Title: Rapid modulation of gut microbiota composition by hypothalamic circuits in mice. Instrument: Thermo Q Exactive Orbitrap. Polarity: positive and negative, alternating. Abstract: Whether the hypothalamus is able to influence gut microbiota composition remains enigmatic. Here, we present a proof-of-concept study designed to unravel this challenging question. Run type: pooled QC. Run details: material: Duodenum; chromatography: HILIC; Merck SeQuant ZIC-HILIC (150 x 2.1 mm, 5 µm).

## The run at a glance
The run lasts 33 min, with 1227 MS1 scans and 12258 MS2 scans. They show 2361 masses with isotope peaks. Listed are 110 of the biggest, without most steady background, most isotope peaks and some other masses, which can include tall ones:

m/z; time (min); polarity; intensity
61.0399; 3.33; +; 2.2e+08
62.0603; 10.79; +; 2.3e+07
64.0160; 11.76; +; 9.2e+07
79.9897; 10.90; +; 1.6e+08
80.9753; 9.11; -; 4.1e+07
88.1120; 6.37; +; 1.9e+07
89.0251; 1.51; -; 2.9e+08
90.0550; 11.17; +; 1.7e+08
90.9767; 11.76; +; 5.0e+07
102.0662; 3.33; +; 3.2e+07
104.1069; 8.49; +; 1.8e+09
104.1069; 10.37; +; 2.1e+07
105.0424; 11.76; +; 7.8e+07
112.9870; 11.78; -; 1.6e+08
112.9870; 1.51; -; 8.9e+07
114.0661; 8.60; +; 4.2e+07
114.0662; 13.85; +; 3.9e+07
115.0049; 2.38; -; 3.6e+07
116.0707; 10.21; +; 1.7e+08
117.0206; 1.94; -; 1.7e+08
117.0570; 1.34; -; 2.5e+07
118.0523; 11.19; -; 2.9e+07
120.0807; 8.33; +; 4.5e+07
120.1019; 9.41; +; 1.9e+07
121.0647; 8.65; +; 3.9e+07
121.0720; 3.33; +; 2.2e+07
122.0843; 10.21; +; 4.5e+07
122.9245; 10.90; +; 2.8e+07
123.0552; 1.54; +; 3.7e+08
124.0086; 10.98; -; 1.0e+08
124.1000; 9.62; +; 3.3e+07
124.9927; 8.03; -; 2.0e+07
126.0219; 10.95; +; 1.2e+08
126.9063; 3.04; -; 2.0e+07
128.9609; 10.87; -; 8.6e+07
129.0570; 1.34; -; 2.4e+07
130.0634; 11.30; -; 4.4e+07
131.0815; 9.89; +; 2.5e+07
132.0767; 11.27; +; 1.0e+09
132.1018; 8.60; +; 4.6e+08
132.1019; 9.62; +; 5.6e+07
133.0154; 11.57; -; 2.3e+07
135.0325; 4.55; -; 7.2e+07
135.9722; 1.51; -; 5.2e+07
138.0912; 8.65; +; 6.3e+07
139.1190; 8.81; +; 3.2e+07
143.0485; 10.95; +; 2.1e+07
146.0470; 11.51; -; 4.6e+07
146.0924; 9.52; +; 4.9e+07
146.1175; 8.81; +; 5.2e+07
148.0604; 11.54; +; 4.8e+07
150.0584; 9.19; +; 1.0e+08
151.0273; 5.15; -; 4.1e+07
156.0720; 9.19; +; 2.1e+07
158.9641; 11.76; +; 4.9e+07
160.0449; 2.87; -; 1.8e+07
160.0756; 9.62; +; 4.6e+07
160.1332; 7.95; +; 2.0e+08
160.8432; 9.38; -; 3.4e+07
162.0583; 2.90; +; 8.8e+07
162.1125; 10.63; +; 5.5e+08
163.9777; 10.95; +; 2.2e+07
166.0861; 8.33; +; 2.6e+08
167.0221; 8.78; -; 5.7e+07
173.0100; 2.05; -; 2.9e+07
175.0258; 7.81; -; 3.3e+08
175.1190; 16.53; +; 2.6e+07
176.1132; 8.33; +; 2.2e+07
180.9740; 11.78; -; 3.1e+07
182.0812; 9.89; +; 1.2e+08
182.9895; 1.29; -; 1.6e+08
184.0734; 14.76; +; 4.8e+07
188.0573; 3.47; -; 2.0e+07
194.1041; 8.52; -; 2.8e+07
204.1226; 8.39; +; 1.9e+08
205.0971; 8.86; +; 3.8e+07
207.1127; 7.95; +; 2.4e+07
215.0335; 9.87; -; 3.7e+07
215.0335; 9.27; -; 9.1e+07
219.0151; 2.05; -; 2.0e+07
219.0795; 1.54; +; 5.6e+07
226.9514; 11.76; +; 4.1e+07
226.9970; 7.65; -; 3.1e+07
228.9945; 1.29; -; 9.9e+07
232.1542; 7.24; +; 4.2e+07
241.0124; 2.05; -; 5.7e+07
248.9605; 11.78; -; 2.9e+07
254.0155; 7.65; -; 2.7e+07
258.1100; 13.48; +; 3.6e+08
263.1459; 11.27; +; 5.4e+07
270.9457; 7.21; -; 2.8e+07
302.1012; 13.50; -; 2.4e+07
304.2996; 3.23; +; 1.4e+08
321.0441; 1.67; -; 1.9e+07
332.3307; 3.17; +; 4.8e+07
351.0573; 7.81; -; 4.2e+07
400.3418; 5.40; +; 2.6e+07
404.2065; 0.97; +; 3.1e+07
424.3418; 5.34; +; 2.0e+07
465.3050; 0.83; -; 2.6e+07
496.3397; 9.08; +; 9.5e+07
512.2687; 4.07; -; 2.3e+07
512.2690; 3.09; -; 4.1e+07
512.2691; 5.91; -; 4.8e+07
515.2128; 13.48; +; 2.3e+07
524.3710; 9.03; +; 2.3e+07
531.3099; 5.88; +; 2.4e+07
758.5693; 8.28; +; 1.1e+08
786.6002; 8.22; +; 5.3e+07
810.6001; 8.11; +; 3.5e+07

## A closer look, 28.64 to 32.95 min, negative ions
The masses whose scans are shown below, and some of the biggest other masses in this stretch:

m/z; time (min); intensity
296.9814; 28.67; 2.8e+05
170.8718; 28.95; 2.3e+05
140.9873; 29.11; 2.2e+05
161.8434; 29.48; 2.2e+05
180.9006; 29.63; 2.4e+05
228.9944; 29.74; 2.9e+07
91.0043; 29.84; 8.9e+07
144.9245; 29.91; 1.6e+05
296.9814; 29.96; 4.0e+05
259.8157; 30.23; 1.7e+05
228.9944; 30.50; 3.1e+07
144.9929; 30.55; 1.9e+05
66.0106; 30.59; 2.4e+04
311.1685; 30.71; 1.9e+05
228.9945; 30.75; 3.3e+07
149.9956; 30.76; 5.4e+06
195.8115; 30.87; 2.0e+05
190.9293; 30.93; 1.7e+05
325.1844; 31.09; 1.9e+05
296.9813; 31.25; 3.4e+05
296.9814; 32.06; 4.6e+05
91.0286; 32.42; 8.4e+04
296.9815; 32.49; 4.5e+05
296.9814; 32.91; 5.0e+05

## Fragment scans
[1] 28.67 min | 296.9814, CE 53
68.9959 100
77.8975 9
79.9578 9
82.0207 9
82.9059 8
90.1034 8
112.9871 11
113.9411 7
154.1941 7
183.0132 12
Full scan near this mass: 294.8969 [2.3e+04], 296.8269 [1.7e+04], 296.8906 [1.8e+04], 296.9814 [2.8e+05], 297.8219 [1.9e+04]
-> Composition C5H4F6NaO6-; not identified further. This ion alone may not settle the call. Confidence 0.96.

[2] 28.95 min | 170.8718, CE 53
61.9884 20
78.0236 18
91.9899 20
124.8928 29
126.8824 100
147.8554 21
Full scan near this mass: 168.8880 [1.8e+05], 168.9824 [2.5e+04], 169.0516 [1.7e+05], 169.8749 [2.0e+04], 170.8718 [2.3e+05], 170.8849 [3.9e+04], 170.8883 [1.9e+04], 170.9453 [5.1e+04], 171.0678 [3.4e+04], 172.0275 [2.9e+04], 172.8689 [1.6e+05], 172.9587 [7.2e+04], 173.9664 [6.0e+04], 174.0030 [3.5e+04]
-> Reads as inorganic or metal-containing ion. Confidence 0.80.

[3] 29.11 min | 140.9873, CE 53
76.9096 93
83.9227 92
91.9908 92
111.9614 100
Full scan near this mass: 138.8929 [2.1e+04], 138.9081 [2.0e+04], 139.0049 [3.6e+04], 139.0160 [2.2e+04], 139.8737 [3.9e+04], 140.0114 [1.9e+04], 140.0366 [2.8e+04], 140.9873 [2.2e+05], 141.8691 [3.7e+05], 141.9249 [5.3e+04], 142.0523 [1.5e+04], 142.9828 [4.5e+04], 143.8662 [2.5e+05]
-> Reads as inorganic or metal-containing ion. Confidence 0.65.

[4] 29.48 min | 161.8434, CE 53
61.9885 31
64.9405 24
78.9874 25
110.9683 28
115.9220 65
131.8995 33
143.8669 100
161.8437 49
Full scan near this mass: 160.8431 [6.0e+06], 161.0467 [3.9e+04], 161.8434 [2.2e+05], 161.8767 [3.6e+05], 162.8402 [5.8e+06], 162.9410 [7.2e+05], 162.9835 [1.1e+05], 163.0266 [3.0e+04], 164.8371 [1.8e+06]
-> Reads as inorganic or metal-containing ion. A better scan would help confirm this. Confidence 0.78. The spectrum may be mixed.

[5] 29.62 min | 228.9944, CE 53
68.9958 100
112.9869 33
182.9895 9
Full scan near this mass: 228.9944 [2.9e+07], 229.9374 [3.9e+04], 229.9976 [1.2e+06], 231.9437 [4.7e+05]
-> Composition C4H3F6O4-; not identified further. Confidence 0.99. Class: Organooxygen compounds.
Fragment ions:
- 68.9958 CF3- (loss of C3H3F3O4)
- 182.9895 C3HF6O2- (loss of CH2O2)

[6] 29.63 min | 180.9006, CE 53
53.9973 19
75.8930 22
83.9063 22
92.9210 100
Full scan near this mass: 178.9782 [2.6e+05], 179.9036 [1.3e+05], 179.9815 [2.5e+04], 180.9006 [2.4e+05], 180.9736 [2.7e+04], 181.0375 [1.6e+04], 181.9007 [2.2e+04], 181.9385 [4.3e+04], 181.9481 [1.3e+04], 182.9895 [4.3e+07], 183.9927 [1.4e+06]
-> Reads as inorganic or metal-containing ion. Confidence 0.65.

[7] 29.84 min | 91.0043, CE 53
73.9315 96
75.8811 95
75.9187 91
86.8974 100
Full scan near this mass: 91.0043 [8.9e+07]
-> Reads as inorganic or metal-containing ion. Confidence 0.65.

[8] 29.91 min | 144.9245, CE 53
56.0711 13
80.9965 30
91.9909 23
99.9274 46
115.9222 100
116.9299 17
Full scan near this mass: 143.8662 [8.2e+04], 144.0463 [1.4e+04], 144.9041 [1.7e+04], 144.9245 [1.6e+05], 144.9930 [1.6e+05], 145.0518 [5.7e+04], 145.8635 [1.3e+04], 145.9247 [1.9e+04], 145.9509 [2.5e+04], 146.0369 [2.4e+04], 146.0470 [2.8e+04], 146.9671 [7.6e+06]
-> Reads as inorganic or metal-containing ion. Confidence 0.80. The spectrum may be mixed.

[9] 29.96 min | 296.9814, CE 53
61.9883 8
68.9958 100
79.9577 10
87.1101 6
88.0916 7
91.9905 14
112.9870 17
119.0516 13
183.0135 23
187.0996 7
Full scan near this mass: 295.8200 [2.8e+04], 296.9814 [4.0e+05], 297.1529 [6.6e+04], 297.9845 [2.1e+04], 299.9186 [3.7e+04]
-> Composition C5H4F6NaO6-; not identified further. This ion alone may not settle the call. Confidence 0.97.

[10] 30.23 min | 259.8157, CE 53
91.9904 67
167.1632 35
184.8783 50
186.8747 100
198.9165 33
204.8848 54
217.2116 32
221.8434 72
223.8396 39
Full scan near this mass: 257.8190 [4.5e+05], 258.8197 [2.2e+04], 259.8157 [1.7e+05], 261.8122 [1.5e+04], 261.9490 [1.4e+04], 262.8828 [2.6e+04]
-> Reads as inorganic or metal-containing ion. Confidence 0.80.

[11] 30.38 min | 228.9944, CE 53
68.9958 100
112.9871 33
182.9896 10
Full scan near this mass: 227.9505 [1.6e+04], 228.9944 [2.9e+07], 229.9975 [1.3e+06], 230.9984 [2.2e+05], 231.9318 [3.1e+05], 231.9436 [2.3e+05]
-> Composition C4H3F6O4-; not identified further. Confidence 0.99. Class: Organooxygen compounds.
Fragment ions:
- 68.9958 CF3- (loss of C3H3F3O4)
- 182.9896 C3HF6O2- (loss of CH2O2)

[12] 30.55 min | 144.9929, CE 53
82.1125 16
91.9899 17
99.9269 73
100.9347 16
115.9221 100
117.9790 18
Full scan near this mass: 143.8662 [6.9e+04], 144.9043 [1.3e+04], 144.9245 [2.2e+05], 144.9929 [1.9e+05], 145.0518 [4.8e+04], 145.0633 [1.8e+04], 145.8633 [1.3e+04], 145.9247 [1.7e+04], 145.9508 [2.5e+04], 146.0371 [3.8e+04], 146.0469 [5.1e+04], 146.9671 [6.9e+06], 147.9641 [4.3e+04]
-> Reads as inorganic or metal-containing ion. Confidence 0.80. The spectrum may be mixed.

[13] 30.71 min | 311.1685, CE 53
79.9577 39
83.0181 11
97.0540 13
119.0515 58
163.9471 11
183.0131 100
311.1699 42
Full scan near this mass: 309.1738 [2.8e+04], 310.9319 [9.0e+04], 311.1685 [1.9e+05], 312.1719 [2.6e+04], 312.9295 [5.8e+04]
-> Ion C17H27O3S-, likely [M-H]- of C17H28O3S; structure open. Confidence 0.98. Class: Benzene and substituted derivatives.
Possible structures for C17H28O3S [M-H]- (probability):
- C11-LAS, CCCCCCC(CCCC)c1ccc(S(=O)(=O)O)cc1 (0.11)
- 4-undecan-3-ylbenzenesulfonic acid, CCCCCCCCC(CC)c1ccc(S(=O)(=O)O)cc1 (0.07)
- 4-undecan-6-ylbenzenesulfonic acid, CCCCCC(CCCCC)c1ccc(S(=O)(=O)O)cc1 (0.05)
- 4-undecan-4-ylbenzenesulfonic acid, CCCCCCCC(CCC)c1ccc(S(=O)(=O)O)cc1 (in silico) (0.05)
- other (0.72)
Fragment ions:
- 183.0131 C8H7O3S- (loss of C9H20)
- 311.1699 C17H27O3S- precursor

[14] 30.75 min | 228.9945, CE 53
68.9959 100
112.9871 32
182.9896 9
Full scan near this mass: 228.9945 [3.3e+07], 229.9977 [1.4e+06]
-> Composition C4H3F6O4-; not identified further. Confidence 0.99. Class: Organooxygen compounds.
Fragment ions:
- 68.9959 CF3- (loss of C3H3F3O4)
- 182.9896 C3HF6O2- (loss of CH2O2)

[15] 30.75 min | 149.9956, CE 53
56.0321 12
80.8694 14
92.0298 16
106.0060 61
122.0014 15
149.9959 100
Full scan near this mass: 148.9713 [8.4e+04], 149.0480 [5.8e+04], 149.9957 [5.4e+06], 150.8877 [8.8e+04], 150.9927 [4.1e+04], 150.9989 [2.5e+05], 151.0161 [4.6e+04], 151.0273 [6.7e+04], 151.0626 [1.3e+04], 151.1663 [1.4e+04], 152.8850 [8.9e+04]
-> Losses from the precursor: CO to 122.0014, CO2 to 106.0060. No formula scored well. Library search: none.

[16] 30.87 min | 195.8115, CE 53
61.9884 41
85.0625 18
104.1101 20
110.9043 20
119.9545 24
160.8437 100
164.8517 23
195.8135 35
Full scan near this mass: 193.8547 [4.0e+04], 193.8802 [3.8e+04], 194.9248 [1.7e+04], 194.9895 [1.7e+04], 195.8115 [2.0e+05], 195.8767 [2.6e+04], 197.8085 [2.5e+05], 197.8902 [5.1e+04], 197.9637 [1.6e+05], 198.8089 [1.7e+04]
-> Reads as inorganic or metal-containing ion. Confidence 0.65.

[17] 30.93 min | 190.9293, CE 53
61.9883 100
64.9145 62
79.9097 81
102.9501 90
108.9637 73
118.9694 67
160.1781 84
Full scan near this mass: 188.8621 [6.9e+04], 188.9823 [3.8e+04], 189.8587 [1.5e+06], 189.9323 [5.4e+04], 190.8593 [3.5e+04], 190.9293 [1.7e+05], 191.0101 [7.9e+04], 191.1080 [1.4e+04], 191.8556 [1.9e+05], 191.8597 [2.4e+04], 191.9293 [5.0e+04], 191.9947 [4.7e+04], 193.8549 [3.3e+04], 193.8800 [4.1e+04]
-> Reads as inorganic or metal-containing ion. Confidence 0.65.

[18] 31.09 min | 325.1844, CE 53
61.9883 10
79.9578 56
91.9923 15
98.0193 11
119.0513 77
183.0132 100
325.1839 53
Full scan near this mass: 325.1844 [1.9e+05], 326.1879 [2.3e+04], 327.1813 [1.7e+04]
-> Composition C18H29O3S-; not identified further. Confidence 1.00. Class: Benzene and substituted derivatives.
Fragment ions:
- 119.0513 C8H7O-
- 183.0132 C8H7O3S- (loss of C10H22)
- 325.1839 C18H29O3S- precursor

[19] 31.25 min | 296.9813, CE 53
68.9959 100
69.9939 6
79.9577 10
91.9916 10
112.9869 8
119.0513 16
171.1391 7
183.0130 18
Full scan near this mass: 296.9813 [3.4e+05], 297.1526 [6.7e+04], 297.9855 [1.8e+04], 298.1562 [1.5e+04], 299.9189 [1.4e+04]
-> Composition C5H4F6NaO6-; not identified further. This ion alone may not settle the call. Confidence 0.92.

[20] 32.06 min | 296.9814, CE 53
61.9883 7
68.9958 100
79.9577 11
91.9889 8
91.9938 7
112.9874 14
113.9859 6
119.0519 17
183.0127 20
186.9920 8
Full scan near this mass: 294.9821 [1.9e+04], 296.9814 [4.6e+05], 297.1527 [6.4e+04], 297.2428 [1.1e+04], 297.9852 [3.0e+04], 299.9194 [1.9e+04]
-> Composition C5H4F6NaO6-; not identified further. This ion alone may not settle the call. Confidence 0.94.

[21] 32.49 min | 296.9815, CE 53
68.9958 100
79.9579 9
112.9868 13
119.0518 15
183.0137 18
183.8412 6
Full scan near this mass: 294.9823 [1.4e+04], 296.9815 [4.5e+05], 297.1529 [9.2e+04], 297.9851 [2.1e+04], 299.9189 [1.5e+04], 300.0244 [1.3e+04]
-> Composition C5H4F6NaO6-; not identified further. This ion alone may not settle the call. Confidence 0.97.

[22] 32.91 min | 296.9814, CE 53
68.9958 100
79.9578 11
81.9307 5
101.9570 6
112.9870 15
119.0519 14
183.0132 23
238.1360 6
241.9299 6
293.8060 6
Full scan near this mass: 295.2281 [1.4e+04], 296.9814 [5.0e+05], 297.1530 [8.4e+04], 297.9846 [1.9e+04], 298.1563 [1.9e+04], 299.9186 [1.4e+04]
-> Composition C5H4F6NaO6-; not identified further. This ion alone may not settle the call. Confidence 0.95.

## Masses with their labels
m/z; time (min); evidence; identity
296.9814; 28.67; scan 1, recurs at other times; probably C5H4F6NaO6- (perhaps background, or a peak's tail)
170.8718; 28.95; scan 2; probably an inorganic or metal-containing ion
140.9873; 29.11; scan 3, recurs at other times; probably an inorganic or metal-containing ion (perhaps background, or a peak's tail)
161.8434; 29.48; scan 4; probably an inorganic or metal-containing ion
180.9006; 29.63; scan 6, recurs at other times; probably an inorganic or metal-containing ion (perhaps background, or a peak's tail)
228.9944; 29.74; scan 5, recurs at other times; C4H3F6O4- (perhaps background, or a peak's tail)
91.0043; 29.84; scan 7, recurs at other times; probably an inorganic or metal-containing ion (perhaps background, or a peak's tail)
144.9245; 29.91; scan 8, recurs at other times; probably an inorganic or metal-containing ion (perhaps background, or a peak's tail)
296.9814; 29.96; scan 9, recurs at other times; probably C5H4F6NaO6- (perhaps background, or a peak's tail)
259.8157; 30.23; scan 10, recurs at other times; probably an inorganic or metal-containing ion (perhaps background, or a peak's tail)
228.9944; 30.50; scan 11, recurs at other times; C4H3F6O4- (perhaps background, or a peak's tail)
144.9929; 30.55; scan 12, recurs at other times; probably an inorganic or metal-containing ion (perhaps background, or a peak's tail)
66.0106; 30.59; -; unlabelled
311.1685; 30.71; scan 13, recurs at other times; probably C17H28O3S [M-H]- (perhaps background, or a peak's tail)
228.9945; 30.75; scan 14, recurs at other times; C4H3F6O4- (perhaps background, or a peak's tail)
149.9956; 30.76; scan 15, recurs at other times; unlabelled (perhaps background, or a peak's tail)
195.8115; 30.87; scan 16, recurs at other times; probably an inorganic or metal-containing ion (perhaps background, or a peak's tail)
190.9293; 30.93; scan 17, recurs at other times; probably an inorganic or metal-containing ion (perhaps background, or a peak's tail)
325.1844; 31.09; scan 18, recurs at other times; C18H29O3S- (perhaps background, or a peak's tail)
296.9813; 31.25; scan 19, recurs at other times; probably C5H4F6NaO6- (perhaps background, or a peak's tail)
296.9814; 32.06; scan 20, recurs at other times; probably C5H4F6NaO6- (perhaps background, or a peak's tail)
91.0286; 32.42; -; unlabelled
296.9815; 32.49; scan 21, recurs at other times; probably C5H4F6NaO6- (perhaps background, or a peak's tail)
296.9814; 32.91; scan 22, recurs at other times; probably C5H4F6NaO6- (perhaps background, or a peak's tail)